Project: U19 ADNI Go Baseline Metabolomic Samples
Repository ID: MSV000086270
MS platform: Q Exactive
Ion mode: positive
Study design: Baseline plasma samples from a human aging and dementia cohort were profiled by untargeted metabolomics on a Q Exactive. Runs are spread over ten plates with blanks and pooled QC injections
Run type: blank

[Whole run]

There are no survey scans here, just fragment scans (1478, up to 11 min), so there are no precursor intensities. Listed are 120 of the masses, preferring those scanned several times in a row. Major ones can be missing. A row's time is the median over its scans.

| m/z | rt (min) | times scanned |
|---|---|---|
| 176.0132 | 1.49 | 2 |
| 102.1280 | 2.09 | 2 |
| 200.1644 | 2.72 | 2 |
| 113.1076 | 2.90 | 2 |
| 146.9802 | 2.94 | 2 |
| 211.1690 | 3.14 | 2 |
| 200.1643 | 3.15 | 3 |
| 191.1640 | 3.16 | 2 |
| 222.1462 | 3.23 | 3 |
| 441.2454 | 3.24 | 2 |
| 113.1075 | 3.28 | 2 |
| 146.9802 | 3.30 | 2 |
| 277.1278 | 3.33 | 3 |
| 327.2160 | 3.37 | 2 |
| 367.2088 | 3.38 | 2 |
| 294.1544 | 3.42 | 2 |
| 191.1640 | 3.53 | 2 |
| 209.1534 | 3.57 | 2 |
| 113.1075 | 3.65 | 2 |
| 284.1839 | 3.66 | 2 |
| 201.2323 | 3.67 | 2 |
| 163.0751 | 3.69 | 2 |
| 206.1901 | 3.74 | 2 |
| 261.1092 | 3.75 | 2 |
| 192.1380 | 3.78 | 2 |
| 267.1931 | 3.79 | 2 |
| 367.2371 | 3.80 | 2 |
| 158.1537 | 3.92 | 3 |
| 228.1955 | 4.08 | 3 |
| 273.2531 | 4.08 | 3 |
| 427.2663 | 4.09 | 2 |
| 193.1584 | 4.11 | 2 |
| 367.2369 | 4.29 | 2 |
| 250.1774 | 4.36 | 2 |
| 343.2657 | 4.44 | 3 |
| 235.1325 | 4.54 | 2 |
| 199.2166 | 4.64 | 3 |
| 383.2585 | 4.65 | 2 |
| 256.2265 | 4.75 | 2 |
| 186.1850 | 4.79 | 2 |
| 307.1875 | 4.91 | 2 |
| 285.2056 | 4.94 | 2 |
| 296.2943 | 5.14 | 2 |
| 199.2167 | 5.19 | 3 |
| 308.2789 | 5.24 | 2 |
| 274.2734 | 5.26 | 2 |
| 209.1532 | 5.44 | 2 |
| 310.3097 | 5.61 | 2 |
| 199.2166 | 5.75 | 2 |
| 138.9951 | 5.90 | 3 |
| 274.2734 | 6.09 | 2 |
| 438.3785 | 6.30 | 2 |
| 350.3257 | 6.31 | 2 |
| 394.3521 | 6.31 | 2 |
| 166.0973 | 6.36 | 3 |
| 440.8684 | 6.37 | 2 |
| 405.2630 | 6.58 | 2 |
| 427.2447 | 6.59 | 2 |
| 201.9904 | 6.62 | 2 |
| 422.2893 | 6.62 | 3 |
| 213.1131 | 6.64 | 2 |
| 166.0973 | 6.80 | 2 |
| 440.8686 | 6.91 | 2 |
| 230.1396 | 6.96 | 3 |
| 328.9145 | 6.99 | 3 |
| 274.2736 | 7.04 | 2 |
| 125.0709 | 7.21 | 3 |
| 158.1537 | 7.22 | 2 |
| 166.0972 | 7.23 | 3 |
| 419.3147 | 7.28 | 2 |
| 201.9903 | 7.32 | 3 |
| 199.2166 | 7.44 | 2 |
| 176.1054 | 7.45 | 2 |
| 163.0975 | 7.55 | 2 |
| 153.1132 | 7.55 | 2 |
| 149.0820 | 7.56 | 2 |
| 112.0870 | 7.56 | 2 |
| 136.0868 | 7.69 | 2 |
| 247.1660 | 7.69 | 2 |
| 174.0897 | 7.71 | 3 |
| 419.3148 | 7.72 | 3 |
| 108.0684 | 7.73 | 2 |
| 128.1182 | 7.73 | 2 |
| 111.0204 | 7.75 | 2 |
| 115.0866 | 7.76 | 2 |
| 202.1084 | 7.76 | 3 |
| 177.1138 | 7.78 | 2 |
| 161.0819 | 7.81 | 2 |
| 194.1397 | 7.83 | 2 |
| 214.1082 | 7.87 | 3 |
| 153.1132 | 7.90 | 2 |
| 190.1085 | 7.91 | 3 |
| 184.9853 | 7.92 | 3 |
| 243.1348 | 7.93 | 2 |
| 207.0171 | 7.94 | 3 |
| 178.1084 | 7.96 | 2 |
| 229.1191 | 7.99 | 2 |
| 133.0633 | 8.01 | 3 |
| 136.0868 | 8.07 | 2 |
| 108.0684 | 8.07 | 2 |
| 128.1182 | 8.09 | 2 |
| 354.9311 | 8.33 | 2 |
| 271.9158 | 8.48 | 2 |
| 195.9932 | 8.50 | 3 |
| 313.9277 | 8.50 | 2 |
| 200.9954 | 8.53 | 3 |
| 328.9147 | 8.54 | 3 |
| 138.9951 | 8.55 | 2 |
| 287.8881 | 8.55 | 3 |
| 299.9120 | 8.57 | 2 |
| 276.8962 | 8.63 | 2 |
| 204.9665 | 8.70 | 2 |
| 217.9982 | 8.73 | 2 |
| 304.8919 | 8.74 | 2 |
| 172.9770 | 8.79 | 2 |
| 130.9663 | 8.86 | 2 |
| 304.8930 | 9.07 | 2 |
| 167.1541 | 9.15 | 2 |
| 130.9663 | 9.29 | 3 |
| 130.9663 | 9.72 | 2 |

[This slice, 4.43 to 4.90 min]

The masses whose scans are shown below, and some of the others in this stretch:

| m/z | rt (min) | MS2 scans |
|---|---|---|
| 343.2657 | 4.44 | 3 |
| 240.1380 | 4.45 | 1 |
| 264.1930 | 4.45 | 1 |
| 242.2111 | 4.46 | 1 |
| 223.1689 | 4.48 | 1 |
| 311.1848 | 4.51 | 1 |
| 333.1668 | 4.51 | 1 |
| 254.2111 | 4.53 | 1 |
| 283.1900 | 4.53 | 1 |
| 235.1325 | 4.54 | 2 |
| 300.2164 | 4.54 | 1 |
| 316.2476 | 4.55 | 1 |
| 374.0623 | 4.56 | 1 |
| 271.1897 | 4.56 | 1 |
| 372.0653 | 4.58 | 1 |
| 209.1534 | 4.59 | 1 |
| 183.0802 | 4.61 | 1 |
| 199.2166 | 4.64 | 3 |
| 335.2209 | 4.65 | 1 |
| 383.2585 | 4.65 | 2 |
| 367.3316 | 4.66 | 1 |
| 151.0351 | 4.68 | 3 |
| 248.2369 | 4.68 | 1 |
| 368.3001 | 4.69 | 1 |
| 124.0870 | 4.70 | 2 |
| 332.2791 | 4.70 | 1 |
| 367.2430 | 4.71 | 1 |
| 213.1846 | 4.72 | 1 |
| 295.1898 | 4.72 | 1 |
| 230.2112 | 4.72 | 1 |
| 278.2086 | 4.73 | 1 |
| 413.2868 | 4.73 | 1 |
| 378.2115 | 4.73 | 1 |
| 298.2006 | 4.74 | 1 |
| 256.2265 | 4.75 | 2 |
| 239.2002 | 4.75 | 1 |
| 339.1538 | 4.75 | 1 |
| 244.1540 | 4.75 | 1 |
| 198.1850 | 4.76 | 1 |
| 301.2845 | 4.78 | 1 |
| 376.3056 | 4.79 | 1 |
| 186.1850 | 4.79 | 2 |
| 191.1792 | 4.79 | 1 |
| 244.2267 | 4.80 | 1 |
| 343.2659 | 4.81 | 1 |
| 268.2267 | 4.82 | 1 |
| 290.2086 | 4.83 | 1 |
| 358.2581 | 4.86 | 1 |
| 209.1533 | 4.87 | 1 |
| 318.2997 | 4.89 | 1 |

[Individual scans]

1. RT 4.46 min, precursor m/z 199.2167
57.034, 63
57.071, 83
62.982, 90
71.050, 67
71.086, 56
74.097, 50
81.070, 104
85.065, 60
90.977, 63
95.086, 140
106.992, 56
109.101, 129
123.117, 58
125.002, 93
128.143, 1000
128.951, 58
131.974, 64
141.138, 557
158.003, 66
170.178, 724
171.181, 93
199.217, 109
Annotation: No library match. Ranked ion formulas (unconfirmed): C12H27N2+, score 0.70. If right, neutral C12H26N2, [M+H]+. If C12H27N2+: peaks explained: 141.138 C8H17N2+, 128.143 C8H18N+, 109.101 C8H13+, 95.086 C7H11+, 81.070 C6H9+, 74.097 C4H12N+, 71.086 C5H11+, 57.071 C4H9+.

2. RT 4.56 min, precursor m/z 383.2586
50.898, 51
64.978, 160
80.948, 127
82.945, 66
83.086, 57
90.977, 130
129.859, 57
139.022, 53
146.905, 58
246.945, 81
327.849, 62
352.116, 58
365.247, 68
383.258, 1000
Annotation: Tentative composition C25H35O3+. This scan alone may not settle the call.

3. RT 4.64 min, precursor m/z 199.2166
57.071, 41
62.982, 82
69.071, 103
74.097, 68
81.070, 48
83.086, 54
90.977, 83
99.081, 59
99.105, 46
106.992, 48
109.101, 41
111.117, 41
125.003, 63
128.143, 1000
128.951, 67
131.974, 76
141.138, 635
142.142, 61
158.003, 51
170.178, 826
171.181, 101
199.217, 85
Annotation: Tentative composition C12H27N2+. The call may need more than this one scan. Estimated probability 0.65.
Annotated peaks: m/z 57.071 C4H9+ | m/z 69.071 C5H9+ | m/z 74.097 C4H12N+ | m/z 81.070 C6H9+ | m/z 83.086 C6H11+ | m/z 109.101 C8H13+ | m/z 111.117 C8H15+ (C4H12N2 lost) | m/z 128.143 C8H18N+ (C4H9N lost) | m/z 141.138 C8H17N2+ (C4H10 lost) | m/z 199.217 precursor

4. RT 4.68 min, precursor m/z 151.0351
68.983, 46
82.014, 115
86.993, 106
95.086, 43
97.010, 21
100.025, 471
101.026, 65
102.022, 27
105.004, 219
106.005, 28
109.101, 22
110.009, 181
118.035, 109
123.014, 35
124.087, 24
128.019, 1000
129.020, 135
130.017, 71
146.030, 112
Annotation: Reads as magnesium adduct ion (MgC5H7N2O2+). Estimated probability 0.79.

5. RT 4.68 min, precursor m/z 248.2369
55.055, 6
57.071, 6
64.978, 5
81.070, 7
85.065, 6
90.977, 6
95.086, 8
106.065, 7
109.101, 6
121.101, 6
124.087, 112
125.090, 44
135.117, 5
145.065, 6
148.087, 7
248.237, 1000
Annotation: The ion is C17H30N+. This scan alone may not settle the call.

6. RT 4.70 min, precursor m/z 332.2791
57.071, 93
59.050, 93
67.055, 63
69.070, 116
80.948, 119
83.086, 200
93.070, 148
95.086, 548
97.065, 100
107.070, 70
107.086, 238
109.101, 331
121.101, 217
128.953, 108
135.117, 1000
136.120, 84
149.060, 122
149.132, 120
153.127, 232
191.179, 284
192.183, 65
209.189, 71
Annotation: Likely formula C18H34O4 ([M+NH4]+, ion C18H38NO4+). Estimated probability 0.87.
Annotated peaks: m/z 57.071 C4H9+ | m/z 59.050 C3H7O+ | m/z 67.055 C5H7+ | m/z 69.070 C5H9+ | m/z 83.086 C6H11+ | m/z 93.070 C7H9+ | m/z 95.086 C7H11+ | m/z 97.065 C6H9O+ | m/z 107.070 C4H11O3+ | m/z 107.086 C8H11+ | m/z 109.101 C8H13+ | m/z 121.101 C9H13+ | m/z 135.117 C10H15+ | m/z 149.132 C11H17+ | m/z 153.127 C10H17O+
Ranked candidates for C18H34O4 [M+NH4]+: CC(C)CC(C)(C#CC(C)(CC(C)C)OCCO)OCCO 0.29 | something else 0.71

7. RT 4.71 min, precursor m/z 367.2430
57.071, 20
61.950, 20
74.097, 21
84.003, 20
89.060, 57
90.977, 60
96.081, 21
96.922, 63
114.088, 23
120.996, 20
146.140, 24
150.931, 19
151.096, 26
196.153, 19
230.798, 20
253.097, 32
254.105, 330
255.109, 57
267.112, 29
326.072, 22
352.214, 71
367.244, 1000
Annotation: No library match. No formula scored well. Low-mass fragments fit 146.140 C5H16N5+, 96.081 C6H10N+, 89.060 C4H9O2+, 74.097 C4H12N+, 57.071 C4H9+. Often a marker: 89.060 (polyethylene glycol unit); isomers are possible.

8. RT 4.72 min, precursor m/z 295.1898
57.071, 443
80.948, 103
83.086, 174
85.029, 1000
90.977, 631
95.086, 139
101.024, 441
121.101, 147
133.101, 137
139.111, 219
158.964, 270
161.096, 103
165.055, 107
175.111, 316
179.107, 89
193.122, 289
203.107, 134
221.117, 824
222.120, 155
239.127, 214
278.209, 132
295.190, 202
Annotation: Tentative composition C17H27O4+. Estimated probability 0.75.
Annotated peaks: m/z 57.071 C4H9+ | m/z 83.086 C6H11+ | m/z 85.029 C4H5O2+ | m/z 95.086 C7H11+ | m/z 101.024 C4H5O3+ | m/z 121.101 C9H13+ | m/z 133.101 C10H13+ | m/z 139.111 C9H15O+ | m/z 161.096 C11H13O+ | m/z 165.055 C9H9O3+ | m/z 175.111 C12H15O+ | m/z 179.107 C11H15O2+ | m/z 193.122 C12H17O2+ | m/z 221.117 C13H17O3+ (C4H10O lost) | m/z 239.127 C13H19O4+ (C4H8 lost) | m/z 295.190 precursor

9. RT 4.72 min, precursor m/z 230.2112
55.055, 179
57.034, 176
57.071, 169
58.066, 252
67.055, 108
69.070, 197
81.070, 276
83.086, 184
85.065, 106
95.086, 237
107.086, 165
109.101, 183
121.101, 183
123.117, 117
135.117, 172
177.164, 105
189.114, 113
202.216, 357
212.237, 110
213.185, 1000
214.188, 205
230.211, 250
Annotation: The ion is C13H28NO2+. Estimated probability 0.99.
Annotated peaks: m/z 55.055 C4H7+ | m/z 57.034 C3H5O+ | m/z 57.071 C4H9+ | m/z 67.055 C5H7+ | m/z 69.070 C5H9+ | m/z 81.070 C6H9+ | m/z 83.086 C6H11+ | m/z 85.065 C5H9O+ | m/z 95.086 C7H11+ | m/z 107.086 C8H11+ | m/z 109.101 C8H13+ | m/z 121.101 C9H13+ | m/z 123.117 C9H15+ | m/z 135.117 C10H15+ | m/z 177.164 C13H21+ (2 H2O + NH3 lost) | m/z 202.216 C12H28NO+ (CO lost) | m/z 213.185 C13H25O2+ (NH3 lost) | m/z 230.211 precursor

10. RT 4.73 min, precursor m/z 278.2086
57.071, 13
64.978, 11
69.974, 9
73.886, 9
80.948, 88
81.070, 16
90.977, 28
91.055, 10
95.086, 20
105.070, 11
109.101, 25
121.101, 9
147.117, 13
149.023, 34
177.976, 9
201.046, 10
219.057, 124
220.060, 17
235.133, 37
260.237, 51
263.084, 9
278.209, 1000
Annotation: The ion is C15H29NNaO2+. Another ion of the same compound would help confirm this.

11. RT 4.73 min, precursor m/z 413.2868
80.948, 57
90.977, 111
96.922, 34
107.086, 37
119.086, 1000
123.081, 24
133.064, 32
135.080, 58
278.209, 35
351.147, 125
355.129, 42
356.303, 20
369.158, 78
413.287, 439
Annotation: Likely formula C21H42O6 ([M+Na]+, ion C21H42NaO6+). Another ion of the same compound would help confirm this. Estimated probability 0.87.
Annotated peaks: m/z 119.086 C9H11+ | m/z 135.080 C9H11O+ | m/z 413.287 precursor

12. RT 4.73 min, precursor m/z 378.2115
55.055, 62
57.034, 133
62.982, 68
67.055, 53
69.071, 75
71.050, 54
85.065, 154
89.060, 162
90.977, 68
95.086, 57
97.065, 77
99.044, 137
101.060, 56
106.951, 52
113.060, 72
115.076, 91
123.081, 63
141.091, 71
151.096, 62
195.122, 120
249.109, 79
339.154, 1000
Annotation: Tentative composition C17H32NO8+. Much of the strong signal is not assigned to this ion.

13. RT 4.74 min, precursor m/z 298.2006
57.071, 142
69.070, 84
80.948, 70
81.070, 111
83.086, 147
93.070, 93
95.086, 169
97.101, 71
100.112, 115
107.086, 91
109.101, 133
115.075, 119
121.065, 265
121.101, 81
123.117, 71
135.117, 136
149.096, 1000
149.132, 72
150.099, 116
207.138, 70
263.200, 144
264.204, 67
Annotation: Likely formula C16H24O4 ([M+NH4]+, ion C16H28NO4+). Estimated probability 0.98.
Annotated peaks: m/z 57.071 C4H9+ | m/z 69.070 C5H9+ | m/z 81.070 C6H9+ | m/z 83.086 C6H11+ | m/z 93.070 C7H9+ | m/z 95.086 C7H11+ | m/z 97.101 C7H13+ | m/z 107.086 C8H11+ | m/z 109.101 C8H13+ | m/z 115.075 C6H11O2+ | m/z 121.065 C8H9O+ | m/z 121.101 C9H13+ | m/z 123.117 C9H15+ | m/z 135.117 C10H15+ | m/z 149.096 C10H13O+ | m/z 149.132 C11H17+ | m/z 207.138 C13H19O2+ (C3H9NO2 lost)

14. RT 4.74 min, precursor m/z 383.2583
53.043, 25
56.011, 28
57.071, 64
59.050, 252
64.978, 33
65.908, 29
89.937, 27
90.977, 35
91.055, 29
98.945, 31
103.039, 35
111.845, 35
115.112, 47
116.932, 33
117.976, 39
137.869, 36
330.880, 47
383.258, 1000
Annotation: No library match. No formula scored well. Low-mass fragments fit 115.112 C7H15O+, 103.039 C4H7O3+.

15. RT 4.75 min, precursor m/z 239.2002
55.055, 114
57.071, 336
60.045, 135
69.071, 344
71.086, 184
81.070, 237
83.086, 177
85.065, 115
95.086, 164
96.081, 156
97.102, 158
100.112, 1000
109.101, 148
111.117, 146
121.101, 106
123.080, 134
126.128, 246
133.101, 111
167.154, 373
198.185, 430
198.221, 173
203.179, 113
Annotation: The ion is C15H27O2+.

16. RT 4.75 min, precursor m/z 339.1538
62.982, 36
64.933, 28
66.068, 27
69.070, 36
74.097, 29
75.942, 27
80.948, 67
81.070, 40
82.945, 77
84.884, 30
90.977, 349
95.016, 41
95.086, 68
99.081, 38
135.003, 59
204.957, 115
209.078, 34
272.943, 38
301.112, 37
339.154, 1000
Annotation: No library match. No formula scored well. Low-mass fragments fit 99.081 C6H11O+, 95.086 C7H11+, 81.070 C6H9+, 74.097 C4H12N+, 69.070 C5H9+.

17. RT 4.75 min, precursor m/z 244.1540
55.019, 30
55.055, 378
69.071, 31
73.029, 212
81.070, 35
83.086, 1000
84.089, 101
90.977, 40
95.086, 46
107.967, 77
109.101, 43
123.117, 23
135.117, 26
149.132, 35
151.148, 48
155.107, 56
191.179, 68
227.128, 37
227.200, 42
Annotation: [M+NH4]+ of C12H18O4; best candidate, uncertain: 1,6-Bis(acryloyloxy)hexane, C=CC(=O)OCCCCCCOC(=O)C=C. Estimated probability 0.60.
Annotated peaks: m/z 55.055 C4H7+ | m/z 73.029 C3H5O2+ | m/z 83.086 C6H11+ | m/z 95.086 C7H11+ | m/z 109.101 C8H13+ | m/z 151.148 C11H19+ (CH3NO4 lost) | m/z 155.107 C9H15O2+ (C3H7NO2 lost)
Ranked candidates for C12H18O4 [M+NH4]+: 1,6-Bis(acryloyloxy)hexane, C=CC(=O)OCCCCCCOC(=O)C=C 0.60 | (3-methyl-5-prop-2-enoyloxypentyl) prop-2-enoate, C=CC(=O)OCCC(C)CCOC(=O)C=C 0.07 | 2-prop-2-enoyloxyhexyl prop-2-enoate, C=CC(=O)OCC(CCCC)OC(=O)C=C 0.04 | 5-prop-2-enoyloxyhexyl prop-2-enoate, C=CC(=O)OCCCCC(C)OC(=O)C=C 0.03 | something else 0.26

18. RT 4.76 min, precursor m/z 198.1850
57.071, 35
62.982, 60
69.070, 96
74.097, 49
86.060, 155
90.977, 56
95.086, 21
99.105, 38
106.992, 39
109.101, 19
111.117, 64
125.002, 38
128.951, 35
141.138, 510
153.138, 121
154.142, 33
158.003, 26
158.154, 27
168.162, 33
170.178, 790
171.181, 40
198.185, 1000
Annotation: Tentative composition C12H24NO+. The call may need more than this one scan. Much of the strong signal is not assigned to this ion.

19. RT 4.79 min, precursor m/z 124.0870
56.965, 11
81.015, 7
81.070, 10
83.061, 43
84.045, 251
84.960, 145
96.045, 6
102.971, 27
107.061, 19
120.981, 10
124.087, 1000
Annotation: Tentative composition C6H10N3+.

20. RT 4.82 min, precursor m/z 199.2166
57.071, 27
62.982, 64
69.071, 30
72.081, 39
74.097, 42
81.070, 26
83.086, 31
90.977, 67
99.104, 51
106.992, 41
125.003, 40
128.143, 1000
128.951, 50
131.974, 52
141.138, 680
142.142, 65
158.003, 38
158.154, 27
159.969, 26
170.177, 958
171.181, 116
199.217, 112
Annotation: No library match. Ranked ion formulas (unconfirmed): C12H27N2+, score 0.85. If right, neutral C12H26N2, [M+H]+. If C12H27N2+: peaks explained: 141.138 C8H17N2+, 128.143 C8H18N+, 74.097 C4H12N+.

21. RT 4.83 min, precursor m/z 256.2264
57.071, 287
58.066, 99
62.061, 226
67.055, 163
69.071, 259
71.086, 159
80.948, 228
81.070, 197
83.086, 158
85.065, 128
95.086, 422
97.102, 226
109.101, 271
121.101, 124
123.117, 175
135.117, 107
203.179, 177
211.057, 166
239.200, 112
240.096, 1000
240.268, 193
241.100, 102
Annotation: The ion is C15H30NO2+. Estimated probability 0.93.
Annotated peaks: m/z 57.071 C4H9+ | m/z 67.055 C5H7+ | m/z 69.071 C5H9+ | m/z 71.086 C5H11+ | m/z 81.070 C6H9+ | m/z 83.086 C6H11+ | m/z 85.065 C5H9O+ | m/z 95.086 C7H11+ | m/z 97.102 C7H13+ | m/z 109.101 C8H13+ | m/z 121.101 C9H13+ | m/z 123.117 C9H15+ | m/z 135.117 C10H15+ | m/z 203.179 C15H23+ (2 H2O + NH3 lost) | m/z 239.200 C15H27O2+ (NH3 lost)

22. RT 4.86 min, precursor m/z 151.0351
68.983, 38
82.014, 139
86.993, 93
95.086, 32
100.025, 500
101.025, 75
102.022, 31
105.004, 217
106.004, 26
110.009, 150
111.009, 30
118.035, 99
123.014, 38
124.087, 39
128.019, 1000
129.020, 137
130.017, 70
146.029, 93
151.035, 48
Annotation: Reads as magnesium adduct ion (MgC5H7N2O2+). Estimated probability 0.79.

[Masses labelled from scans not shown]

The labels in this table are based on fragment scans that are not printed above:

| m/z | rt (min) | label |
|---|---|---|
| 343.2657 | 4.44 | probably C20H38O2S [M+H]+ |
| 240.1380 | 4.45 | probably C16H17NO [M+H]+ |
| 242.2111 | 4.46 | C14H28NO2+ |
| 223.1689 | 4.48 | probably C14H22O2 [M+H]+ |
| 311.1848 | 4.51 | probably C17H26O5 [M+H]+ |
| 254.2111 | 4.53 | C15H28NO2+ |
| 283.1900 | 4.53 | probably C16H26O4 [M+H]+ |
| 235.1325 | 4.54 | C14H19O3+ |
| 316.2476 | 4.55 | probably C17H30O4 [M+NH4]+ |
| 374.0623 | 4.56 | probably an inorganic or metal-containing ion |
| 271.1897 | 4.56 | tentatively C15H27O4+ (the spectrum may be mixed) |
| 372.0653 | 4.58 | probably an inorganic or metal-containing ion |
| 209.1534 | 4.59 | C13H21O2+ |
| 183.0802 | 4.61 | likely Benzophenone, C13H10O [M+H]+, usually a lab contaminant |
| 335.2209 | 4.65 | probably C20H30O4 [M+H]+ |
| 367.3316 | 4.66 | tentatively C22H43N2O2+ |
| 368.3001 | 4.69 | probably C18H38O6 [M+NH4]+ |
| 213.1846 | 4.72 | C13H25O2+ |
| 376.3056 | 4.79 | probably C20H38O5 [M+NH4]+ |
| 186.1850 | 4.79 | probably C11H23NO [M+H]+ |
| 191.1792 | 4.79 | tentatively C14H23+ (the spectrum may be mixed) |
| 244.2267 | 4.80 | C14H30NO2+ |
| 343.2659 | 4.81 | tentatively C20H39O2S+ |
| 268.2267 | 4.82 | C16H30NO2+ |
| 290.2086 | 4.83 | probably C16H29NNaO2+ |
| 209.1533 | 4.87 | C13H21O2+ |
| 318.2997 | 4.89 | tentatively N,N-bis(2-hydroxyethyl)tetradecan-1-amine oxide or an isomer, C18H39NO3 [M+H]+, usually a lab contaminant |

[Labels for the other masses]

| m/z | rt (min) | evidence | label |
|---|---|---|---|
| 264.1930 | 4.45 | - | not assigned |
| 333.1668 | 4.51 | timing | probably [M+Na]+ of the molecule that gives 311.1848 (C17H26O5) |
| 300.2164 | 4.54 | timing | probably [M+NH4]+ of the molecule that gives 283.1900 (C16H26O4) |
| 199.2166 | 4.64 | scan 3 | tentatively C12H27N2+ |
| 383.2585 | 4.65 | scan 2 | tentatively C25H35O3+ |
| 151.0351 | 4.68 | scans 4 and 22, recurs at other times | probably a magnesium adduct ion (perhaps background, or a peak's tail) |
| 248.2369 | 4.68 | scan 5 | probably C17H30N+ |
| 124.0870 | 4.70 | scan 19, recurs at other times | tentatively C6H10N3+ (perhaps background, or a peak's tail) |
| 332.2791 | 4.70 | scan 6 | probably C18H34O4 [M+NH4]+ |
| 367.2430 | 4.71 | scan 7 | not assigned |
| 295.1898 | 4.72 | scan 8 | tentatively C17H27O4+ |
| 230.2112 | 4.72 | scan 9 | C13H28NO2+ |
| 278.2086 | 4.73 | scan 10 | probably C15H29NNaO2+ |
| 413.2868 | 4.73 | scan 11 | probably C21H42O6 [M+Na]+ |
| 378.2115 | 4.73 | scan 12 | tentatively C17H32NO8+ (the spectrum may be mixed) |
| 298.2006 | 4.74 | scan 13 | probably C16H24O4 [M+NH4]+ |
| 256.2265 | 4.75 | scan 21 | C15H30NO2+ |
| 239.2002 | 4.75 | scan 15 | probably C15H27O2+ |
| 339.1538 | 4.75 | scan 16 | not assigned |
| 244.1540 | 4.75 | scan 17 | tentatively 1,6-Bis(acryloyloxy)hexane, C12H18O4 [M+NH4]+, usually a lab contaminant |
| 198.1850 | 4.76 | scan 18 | tentatively C12H24NO+ (the spectrum may be mixed) |
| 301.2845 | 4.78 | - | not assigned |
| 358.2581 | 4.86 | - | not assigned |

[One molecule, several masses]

- At 4.51 min, 2 masses probably come from one molecule, C17H26O5: 311.1848 [M+H]+ and 333.1668 [M+Na]+.
- At 4.53 min, 2 masses probably come from one molecule, C16H26O4: 283.1900 [M+H]+ and 300.2164 [M+NH4]+.